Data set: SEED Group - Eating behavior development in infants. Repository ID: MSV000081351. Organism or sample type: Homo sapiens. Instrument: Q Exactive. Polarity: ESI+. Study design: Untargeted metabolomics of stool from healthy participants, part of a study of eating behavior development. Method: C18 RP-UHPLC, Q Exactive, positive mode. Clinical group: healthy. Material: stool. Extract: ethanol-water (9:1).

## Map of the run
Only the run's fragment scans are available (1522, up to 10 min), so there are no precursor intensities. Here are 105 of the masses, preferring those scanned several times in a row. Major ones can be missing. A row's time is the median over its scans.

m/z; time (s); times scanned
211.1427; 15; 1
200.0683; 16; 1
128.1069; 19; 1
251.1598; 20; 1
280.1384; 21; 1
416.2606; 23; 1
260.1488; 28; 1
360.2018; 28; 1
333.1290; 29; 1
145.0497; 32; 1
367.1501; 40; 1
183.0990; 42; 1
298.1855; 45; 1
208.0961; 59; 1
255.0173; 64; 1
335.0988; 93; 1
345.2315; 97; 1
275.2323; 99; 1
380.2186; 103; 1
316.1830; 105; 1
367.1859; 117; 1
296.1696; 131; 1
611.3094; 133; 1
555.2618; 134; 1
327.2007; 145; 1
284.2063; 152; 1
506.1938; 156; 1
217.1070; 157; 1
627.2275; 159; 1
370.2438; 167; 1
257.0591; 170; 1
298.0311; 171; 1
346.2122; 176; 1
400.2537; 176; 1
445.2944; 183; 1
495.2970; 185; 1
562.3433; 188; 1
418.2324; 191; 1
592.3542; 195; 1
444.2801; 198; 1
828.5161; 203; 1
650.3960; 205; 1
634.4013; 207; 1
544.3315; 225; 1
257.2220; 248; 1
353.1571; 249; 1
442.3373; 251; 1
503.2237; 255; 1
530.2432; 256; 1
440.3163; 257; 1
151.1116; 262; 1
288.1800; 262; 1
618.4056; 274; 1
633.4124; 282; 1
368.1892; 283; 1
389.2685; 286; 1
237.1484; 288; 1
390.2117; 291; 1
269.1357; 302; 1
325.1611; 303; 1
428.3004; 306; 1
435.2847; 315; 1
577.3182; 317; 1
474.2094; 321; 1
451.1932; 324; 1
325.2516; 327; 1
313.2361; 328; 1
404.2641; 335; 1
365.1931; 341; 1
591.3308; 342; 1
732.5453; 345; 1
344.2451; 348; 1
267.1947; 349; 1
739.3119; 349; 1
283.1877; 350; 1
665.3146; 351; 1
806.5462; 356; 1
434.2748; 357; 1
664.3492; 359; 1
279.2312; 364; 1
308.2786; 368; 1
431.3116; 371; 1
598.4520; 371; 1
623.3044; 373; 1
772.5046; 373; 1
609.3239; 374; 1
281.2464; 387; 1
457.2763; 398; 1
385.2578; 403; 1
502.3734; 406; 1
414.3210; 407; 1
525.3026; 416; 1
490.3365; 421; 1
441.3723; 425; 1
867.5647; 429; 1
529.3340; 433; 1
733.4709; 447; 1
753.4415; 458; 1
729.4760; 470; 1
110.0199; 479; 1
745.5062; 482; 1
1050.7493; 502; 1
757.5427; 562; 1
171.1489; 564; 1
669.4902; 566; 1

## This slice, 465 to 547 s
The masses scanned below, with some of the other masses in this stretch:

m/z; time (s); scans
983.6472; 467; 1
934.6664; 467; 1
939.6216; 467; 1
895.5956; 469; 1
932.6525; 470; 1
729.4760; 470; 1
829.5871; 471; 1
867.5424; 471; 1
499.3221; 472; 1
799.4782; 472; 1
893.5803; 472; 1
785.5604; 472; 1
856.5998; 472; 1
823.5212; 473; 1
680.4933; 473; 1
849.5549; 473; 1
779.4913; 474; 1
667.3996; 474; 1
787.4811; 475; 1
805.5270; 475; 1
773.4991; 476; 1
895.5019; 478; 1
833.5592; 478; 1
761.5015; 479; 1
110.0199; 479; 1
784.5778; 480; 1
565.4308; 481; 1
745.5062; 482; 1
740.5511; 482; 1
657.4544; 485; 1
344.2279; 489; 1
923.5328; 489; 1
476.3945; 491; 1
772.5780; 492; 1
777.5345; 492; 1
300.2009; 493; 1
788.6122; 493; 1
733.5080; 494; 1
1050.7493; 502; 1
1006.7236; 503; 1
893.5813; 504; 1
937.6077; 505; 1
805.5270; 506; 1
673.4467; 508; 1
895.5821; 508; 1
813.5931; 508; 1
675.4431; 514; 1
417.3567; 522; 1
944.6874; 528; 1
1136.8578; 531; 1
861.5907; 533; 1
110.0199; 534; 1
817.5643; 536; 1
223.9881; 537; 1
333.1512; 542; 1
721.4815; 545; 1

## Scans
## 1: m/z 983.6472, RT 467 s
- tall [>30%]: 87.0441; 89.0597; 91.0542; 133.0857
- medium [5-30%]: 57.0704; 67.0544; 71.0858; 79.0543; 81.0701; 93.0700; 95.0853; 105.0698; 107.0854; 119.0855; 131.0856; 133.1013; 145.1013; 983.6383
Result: C48H96NaO18+; most likely C48H96O18 as [M+Na]+. No structure assigned. Another ion of the same compound would help confirm this.
Peaks:
57.0704: C4H9+
67.0544: C5H7+
71.0858: C5H11+
79.0543: C6H7+
81.0701: C6H9+
87.0441: C4H7O2+
89.0597: C4H9O2+
91.0542: C7H7+
93.0700: C7H9+
95.0853: C7H11+
105.0698: C8H9+
107.0854: C8H11+
119.0855: C9H11+
131.0856: C10H11+
145.1013: C11H13+
983.6383: C48H96NaO18+ (precursor)

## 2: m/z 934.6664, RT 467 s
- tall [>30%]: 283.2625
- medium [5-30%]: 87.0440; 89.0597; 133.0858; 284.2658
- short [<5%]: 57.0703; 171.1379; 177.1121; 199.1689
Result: [M+NH4]+ of C46H92O17; probably CCCCCCCCCCCCCCCC(=O)OCCOCCOCCOCCOCCOCCOCCOCCOCCOCCOCCOCCOCCOCCOCCO or a near isomer. Likely class: Fatty Acyls.
Peaks:
87.0440: C4H7O2+
89.0597: C4H9O2+
283.2625: C18H35O2+

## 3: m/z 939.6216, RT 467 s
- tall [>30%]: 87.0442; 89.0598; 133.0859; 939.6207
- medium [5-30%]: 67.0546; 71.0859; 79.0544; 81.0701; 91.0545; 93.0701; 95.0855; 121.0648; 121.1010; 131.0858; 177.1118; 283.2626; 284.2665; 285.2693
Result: Elutes with scan 2, and together they fit one molecule, C46H92O17, as [M+NH4]+ there and [M+Na]+ here. Tentatively CCCCCCCCCCCCCCCC(=O)OCCOCCOCCOCCOCCOCCOCCOCCOCCOCCOCCOCCOCCOCCOCCO or a related isomer (C46H92O17, [M+Na]+). Likely class: Fatty Acyls. Another ion of the same compound would help confirm this.
Peaks:
67.0546: C5H7+
71.0859: C5H11+
79.0544: C6H7+
81.0701: C6H9+
87.0442: C4H7O2+
89.0598: C4H9O2+
91.0545: C7H7+
93.0701: C7H9+
95.0855: C7H11+
121.0648: C8H9O+
121.1010: C9H13+
131.0858: C10H11+
177.1118: C8H17O4+
283.2626: C18H35O2+
939.6207: C46H92NaO17+ (precursor)

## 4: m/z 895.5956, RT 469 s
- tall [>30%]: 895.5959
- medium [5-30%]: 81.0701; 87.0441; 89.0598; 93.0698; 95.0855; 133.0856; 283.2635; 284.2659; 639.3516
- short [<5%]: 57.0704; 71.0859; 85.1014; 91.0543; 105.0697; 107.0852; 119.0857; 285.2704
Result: Tentatively CCCCCCCCCCCCCCCC(=O)OCCOCCOCCOCCOCCOCCOCCOCCOCCOCCOCCOCCOCCOCCO or a related isomer (C44H88O16, [M+Na]+). Another ion of the same compound would help confirm this.
Peaks:
57.0704: C4H9+
71.0859: C5H11+
81.0701: C6H9+
85.1014: C6H13+
87.0441: C4H7O2+
89.0598: C4H9O2+
91.0543: C7H7+
93.0698: C7H9+
95.0855: C7H11+
105.0697: C8H9+
107.0852: C8H11+
119.0857: C9H11+
283.2635: C18H35O2+
895.5959: C44H88NaO16+ (precursor)

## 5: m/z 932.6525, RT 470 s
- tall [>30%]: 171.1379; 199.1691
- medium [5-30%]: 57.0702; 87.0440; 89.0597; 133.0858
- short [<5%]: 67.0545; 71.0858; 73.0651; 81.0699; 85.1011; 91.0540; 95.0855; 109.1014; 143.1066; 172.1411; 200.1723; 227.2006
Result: Ion formula probably C46H94NO17+.
Possible structures for C46H90O17 [M+NH4]+ (probability):
CCCCCCCCCC(=O)OCCOCCOCCOCCOCCOCCOCCOCCOCCOCCOCCOCCOCCOCCOC(=O)CCCCCCC (in silico) (0.08)
CCCCCCCCCC(=O)OCCOCCOCCOCCOCCOCCOCCOCCOCCOCCOCCOCCOCCOCCOC(=O)C(CC)CCCC (in silico) (0.04)
other (0.88)
Peaks:
57.0702: C4H9+
71.0858: C5H11+
87.0440: C4H7O2+
89.0597: C4H9O2+
95.0855: C7H11+
171.1379: C10H19O2+
199.1691: C12H23O2+

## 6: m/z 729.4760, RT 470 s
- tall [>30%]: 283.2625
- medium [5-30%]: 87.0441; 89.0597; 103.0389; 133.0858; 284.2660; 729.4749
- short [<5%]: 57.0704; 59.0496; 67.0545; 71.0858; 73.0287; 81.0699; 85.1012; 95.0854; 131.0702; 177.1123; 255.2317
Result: C37H70NaO12+; most likely C37H70O12 as [M+Na]+. No structure assigned. Another ion of the same compound would help confirm this.
Peaks:
71.0858: C5H11+
87.0441: C4H7O2+
89.0597: C4H9O2+
103.0389: C4H7O3+
283.2625: C18H35O2+
729.4749: C37H70NaO12+ (precursor)

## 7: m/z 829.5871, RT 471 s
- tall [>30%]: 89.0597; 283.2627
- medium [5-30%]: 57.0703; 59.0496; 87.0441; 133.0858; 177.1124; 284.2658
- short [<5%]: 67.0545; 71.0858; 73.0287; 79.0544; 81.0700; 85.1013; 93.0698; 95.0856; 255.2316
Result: Tentatively CCCCCCCCCCCCCCCC(=O)OCCOCCOCCOCCOCCOCCOCCOCCOCCOCCOCCOCCOCCO or a related isomer (C42H84O15, [M+H]+).
Peaks:
57.0703: C4H9+
59.0496: C3H7O+
71.0858: C5H11+
87.0441: C4H7O2+
89.0597: C4H9O2+
177.1124: C8H17O4+
283.2627: C18H35O2+

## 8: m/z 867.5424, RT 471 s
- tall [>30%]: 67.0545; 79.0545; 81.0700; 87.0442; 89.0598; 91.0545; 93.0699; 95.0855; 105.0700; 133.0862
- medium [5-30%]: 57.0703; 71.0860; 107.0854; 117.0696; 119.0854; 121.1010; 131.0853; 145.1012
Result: Comes out with scan 7, and the two masses fit one molecule, C42H84O15, as [M+H]+ there and [M+K]+ here. Tentatively CCCCCCCCCCCCCCCC(=O)OCCOCCOCCOCCOCCOCCOCCOCCOCCOCCOCCOCCOCCO or a related isomer (C42H84O15, [M+K]+). Another ion of the same compound would help confirm this.
Peaks:
57.0703: C4H9+
67.0545: C5H7+
71.0860: C5H11+
79.0545: C6H7+
81.0700: C6H9+
87.0442: C4H7O2+
89.0598: C4H9O2+
91.0545: C7H7+
93.0699: C7H9+
95.0855: C7H11+
105.0700: C8H9+
107.0854: C8H11+
117.0696: C9H9+
119.0854: C9H11+
121.1010: C9H13+
131.0853: C10H11+
145.1012: C11H13+

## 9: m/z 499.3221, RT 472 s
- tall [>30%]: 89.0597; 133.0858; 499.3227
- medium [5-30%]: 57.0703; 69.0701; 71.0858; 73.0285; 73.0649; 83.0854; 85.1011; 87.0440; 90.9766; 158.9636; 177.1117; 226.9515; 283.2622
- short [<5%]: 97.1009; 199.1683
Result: Low-mass fragments fit 97.1009 C7H13+, 89.0597 C4H9O2+, 87.0440 C4H7O2+, 85.1011 C6H13+, 83.0854 C6H11+, 73.0649 C4H9O+, 73.0285 C3H5O2+, 71.0858 C5H11+, 69.0701 C5H9+, 57.0703 C4H9+. Formula: undetermined. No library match.

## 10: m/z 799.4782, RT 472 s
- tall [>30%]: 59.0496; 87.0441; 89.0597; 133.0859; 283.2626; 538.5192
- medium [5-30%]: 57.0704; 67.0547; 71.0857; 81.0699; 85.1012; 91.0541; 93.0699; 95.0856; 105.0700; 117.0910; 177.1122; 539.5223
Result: Low-mass fragments fit 117.0910 C6H13O2+, 105.0700 C8H9+, 95.0856 C7H11+, 93.0699 C7H9+, 91.0541 C7H7+, 89.0597 C4H9O2+, 87.0441 C4H7O2+, 85.1012 C6H13+, 81.0699 C6H9+, 71.0857 C5H11+, 67.0547 C5H7+, 59.0496 C3H7O+, 57.0704 C4H9+. Formula: undetermined. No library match.

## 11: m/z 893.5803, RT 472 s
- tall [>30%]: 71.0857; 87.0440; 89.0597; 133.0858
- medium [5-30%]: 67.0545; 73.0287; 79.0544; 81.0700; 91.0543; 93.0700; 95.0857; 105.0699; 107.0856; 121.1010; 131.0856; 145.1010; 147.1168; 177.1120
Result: Ion formula probably C44H86NaO16+. Another ion of the same compound would help confirm this.
Peaks:
67.0545: C5H7+
71.0857: C5H11+
73.0287: C3H5O2+
79.0544: C6H7+
81.0700: C6H9+
87.0440: C4H7O2+
89.0597: C4H9O2+
91.0543: C7H7+
93.0700: C7H9+
95.0857: C7H11+
105.0699: C8H9+
107.0856: C8H11+
121.1010: C9H13+
131.0856: C10H11+
145.1010: C11H13+
147.1168: C11H15+
177.1120: C8H17O4+

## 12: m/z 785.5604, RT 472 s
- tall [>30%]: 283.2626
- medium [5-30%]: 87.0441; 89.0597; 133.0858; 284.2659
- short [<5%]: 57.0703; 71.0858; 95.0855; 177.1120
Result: [M+H]+ of C40H80O14; probably CCCCCCCCCCCCCCCC(=O)OCCOCCOCCOCCOCCOCCOCCOCCOCCOCCOCCOCCO or a near isomer.
Peaks:
87.0441: C4H7O2+
89.0597: C4H9O2+
283.2626: C18H35O2+

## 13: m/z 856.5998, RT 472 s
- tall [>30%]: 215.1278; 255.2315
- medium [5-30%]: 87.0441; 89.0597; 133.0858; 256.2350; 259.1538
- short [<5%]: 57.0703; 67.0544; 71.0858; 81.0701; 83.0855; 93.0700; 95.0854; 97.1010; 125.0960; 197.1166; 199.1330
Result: C43H86NO15+; most likely C43H82O15 as [M+NH4]+. No structure assigned.
Possible structures for C43H82O15 [M+NH4]+ (probability):
CCCCCCCCCCCCCC(=O)OCCOCCOCCOCCOCCOCCOCCOCCOCCOCCOC(=O)CCCCCCCC(=O)O (in silico) (0.13)
other (0.87)
Peaks:
87.0441: C4H7O2+
89.0597: C4H9O2+
97.1010: C7H13+
215.1278: C11H19O4+
255.2315: C16H31O2+
259.1538: C13H23O5+

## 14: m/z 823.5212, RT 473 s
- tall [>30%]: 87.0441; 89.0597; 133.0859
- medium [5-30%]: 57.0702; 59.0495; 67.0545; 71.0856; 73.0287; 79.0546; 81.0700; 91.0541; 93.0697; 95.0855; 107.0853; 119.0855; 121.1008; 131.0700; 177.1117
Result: Low-mass fragments fit 121.1008 C9H13+, 119.0855 C9H11+, 107.0853 C8H11+, 95.0855 C7H11+, 93.0697 C7H9+, 91.0541 C7H7+, 89.0597 C4H9O2+, 87.0441 C4H7O2+, 81.0700 C6H9+, 79.0546 C6H7+, 73.0287 C3H5O2+, 71.0856 C5H11+, 67.0545 C5H7+, 59.0495 C3H7O+, 57.0702 C4H9+. Formula: undetermined. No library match.

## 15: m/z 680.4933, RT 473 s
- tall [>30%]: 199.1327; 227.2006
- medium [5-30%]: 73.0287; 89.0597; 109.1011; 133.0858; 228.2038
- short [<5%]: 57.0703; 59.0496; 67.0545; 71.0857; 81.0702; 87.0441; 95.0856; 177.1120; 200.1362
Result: C35H70NO11+; most likely C35H66O11 as [M+NH4]+. No structure assigned.
Peaks:
59.0496: C3H7O+
67.0545: C5H7+
71.0857: C5H11+
73.0287: C3H5O2+
87.0441: C4H7O2+
89.0597: C4H9O2+
109.1011: C8H13+
199.1327: C11H19O3+
227.2006: C14H27O2+

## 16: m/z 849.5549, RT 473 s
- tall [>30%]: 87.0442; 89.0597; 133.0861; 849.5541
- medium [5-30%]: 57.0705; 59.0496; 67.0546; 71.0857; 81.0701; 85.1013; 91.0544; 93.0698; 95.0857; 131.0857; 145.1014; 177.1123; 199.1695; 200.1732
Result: Tentatively CCCCCCCCCC(=O)OCCOCCOCCOCCOCCOCCOCCOCCOCCOCCOCCOCCOC(=O)CCCCCCC or a related isomer (C42H82O15, [M+Na]+). Another ion of the same compound would help confirm this.
Peaks:
57.0705: C4H9+
59.0496: C3H7O+
67.0546: C5H7+
71.0857: C5H11+
81.0701: C6H9+
85.1013: C6H13+
87.0442: C4H7O2+
89.0597: C4H9O2+
91.0544: C7H7+
93.0698: C7H9+
95.0857: C7H11+
131.0857: C10H11+
145.1014: C11H13+
177.1123: C8H17O4+
199.1695: C12H23O2+
849.5541: C42H82NaO15+ (precursor)

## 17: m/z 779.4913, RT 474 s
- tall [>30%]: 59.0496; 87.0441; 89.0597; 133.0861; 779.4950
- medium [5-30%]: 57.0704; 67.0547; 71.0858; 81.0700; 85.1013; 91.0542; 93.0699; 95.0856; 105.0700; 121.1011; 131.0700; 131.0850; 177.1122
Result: Low-mass fragments fit 131.0850 C10H11+, 121.1011 C9H13+, 105.0700 C8H9+, 95.0856 C7H11+, 93.0699 C7H9+, 91.0542 C7H7+, 89.0597 C4H9O2+, 87.0441 C4H7O2+, 85.1013 C6H13+, 81.0700 C6H9+, 71.0858 C5H11+, 67.0547 C5H7+, 59.0496 C3H7O+, 57.0704 C4H9+. Formula: undetermined. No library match.

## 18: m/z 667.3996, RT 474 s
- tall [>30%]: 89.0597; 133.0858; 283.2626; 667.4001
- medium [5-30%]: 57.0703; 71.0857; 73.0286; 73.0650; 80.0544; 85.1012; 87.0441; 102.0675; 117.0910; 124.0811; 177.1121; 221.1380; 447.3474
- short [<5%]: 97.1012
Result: Low-mass fragments fit 89.0597 C4H9O2+, 87.0441 C4H7O2+, 85.1012 C6H13+, 73.0650 C4H9O+, 73.0286 C3H5O2+, 71.0857 C5H11+, 57.0703 C4H9+. Formula: undetermined. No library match.

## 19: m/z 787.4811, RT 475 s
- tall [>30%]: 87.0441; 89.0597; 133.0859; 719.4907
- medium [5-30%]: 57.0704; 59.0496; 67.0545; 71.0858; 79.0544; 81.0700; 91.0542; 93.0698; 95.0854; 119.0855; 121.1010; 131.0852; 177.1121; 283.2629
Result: Low-mass fragments fit 131.0852 C10H11+, 121.1010 C9H13+, 119.0855 C9H11+, 95.0854 C7H11+, 93.0698 C7H9+, 91.0542 C7H7+, 89.0597 C4H9O2+, 87.0441 C4H7O2+, 81.0700 C6H9+, 79.0544 C6H7+, 71.0858 C5H11+, 67.0545 C5H7+, 59.0496 C3H7O+, 57.0704 C4H9+. Formula: undetermined. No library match. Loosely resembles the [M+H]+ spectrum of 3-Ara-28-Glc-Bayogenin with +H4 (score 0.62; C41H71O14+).

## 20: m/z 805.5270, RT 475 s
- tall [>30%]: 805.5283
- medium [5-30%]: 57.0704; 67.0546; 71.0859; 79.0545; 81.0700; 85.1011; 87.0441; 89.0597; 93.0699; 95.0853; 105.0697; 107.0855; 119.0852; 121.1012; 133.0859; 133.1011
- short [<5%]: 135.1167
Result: C40H78NaO14+; most likely C40H78O14 as [M+Na]+. No structure assigned. Another ion of the same compound would help confirm this.
Peaks:
57.0704: C4H9+
67.0546: C5H7+
71.0859: C5H11+
79.0545: C6H7+
81.0700: C6H9+
85.1011: C6H13+
87.0441: C4H7O2+
89.0597: C4H9O2+
93.0699: C7H9+
95.0853: C7H11+
105.0697: C8H9+
107.0855: C8H11+
119.0852: C9H11+
121.1012: C9H13+
135.1167: C10H15+
805.5283: C40H78NaO14+ (precursor)

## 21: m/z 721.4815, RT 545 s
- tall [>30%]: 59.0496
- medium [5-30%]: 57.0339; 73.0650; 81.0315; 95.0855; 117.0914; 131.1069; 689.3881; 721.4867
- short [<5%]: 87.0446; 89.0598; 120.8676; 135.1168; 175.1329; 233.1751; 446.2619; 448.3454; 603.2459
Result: C39H70NaO10+; most likely C39H70O10 as [M+Na]+. No structure assigned.
Peaks:
57.0339: C3H5O+
59.0496: C3H7O+
73.0650: C4H9O+
81.0315: C3H6NaO+
95.0855: C7H11+
117.0914: C6H13O2+
131.1069: C7H15O2+
135.1168: C10H15+
175.1329: C9H19O3+
233.1751: C12H25O4+
721.4867: C39H70NaO10+ (precursor)

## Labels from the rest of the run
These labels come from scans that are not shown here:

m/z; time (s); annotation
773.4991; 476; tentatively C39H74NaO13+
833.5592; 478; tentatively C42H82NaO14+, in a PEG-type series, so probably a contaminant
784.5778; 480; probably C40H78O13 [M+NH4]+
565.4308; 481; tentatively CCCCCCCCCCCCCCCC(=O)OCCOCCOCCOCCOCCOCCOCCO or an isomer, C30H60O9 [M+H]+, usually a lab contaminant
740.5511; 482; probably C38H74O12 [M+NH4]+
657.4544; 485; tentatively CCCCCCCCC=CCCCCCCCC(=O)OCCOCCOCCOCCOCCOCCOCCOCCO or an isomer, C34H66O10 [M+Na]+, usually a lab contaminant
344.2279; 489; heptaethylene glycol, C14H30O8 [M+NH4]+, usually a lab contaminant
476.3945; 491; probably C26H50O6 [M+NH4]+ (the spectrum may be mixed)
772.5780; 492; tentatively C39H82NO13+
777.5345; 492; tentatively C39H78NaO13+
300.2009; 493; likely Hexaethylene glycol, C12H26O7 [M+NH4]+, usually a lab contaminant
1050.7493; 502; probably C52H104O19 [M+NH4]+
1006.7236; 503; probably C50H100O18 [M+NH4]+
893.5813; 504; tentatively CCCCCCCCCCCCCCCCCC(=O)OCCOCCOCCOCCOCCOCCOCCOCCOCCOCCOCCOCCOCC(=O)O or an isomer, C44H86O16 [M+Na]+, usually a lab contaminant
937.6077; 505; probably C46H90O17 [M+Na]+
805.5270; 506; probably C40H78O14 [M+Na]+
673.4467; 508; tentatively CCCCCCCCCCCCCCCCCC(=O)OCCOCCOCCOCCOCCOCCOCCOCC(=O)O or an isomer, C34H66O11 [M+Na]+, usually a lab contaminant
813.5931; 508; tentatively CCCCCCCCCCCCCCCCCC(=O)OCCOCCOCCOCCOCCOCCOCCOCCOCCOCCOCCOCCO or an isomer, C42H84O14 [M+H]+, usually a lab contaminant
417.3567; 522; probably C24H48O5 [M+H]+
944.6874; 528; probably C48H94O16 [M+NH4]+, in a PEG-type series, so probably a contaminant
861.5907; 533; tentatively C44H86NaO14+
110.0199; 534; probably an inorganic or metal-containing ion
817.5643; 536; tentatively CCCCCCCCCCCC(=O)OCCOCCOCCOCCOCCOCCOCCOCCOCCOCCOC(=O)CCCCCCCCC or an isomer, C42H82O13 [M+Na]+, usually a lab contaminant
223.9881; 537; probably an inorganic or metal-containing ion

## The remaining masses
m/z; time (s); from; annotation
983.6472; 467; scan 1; probably C48H96O18 [M+Na]+
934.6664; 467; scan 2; likely CCCCCCCCCCCCCCCC(=O)OCCOCCOCCOCCOCCOCCOCCOCCOCCOCCOCCOCCOCCOCCOCCO or an isomer, C46H92O17 [M+NH4]+, usually a lab contaminant
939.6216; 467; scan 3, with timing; probably [M+Na]+ of the molecule that gives 934.6664 (C46H92O17), usually a lab contaminant
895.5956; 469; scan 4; tentatively CCCCCCCCCCCCCCCC(=O)OCCOCCOCCOCCOCCOCCOCCOCCOCCOCCOCCOCCOCCOCCO or an isomer, C44H88O16 [M+Na]+, usually a lab contaminant
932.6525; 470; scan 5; tentatively C46H94NO17+
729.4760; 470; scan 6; probably C37H70O12 [M+Na]+
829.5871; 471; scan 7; tentatively CCCCCCCCCCCCCCCC(=O)OCCOCCOCCOCCOCCOCCOCCOCCOCCOCCOCCOCCOCCO or an isomer, C42H84O15 [M+H]+, usually a lab contaminant
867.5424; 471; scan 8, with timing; probably [M+K]+ of the molecule that gives 829.5871 (C42H84O15), usually a lab contaminant
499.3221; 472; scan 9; unlabelled
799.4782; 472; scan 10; unlabelled
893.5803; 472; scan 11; tentatively C44H86NaO16+
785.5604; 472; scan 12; likely CCCCCCCCCCCCCCCC(=O)OCCOCCOCCOCCOCCOCCOCCOCCOCCOCCOCCOCCO or an isomer, C40H80O14 [M+H]+, usually a lab contaminant
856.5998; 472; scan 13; probably C43H82O15 [M+NH4]+
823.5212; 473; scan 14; unlabelled
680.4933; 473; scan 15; probably C35H66O11 [M+NH4]+
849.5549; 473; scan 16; tentatively CCCCCCCCCC(=O)OCCOCCOCCOCCOCCOCCOCCOCCOCCOCCOCCOCCOC(=O)CCCCCCC or an isomer, C42H82O15 [M+Na]+, usually a lab contaminant
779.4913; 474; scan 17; unlabelled
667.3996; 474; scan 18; unlabelled
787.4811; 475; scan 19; unlabelled
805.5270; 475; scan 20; probably C40H78O14 [M+Na]+
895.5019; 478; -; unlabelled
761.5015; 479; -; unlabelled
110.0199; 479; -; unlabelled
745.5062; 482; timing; probably [M+Na]+ of the molecule that gives 740.5511 (C38H74O12)
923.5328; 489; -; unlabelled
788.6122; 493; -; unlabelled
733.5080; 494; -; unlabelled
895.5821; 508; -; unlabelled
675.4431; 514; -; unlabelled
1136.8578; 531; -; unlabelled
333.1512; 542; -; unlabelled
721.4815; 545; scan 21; probably C39H70O10 [M+Na]+

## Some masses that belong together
- At 467 s, 2 masses probably come from one molecule, likely CCCCCCCCCCCCCCCC(=O)OCCOCCOCCOCCOCCOCCOCCOCCOCCOCCOCCOCCOCCOCCOCCO or an isomer (C46H92O17), usually a lab contaminant: 934.6664 [M+NH4]+ and 939.6216 [M+Na]+.
- At 471 s, 2 masses probably come from one molecule, tentatively CCCCCCCCCCCCCCCC(=O)OCCOCCOCCOCCOCCOCCOCCOCCOCCOCCOCCOCCOCCO or an isomer (C42H84O15), usually a lab contaminant: 829.5871 [M+H]+ and 867.5424 [M+K]+.
- At 482 s, 2 masses probably come from one molecule, C38H74O12: 740.5511 [M+NH4]+ and 745.5062 [M+Na]+.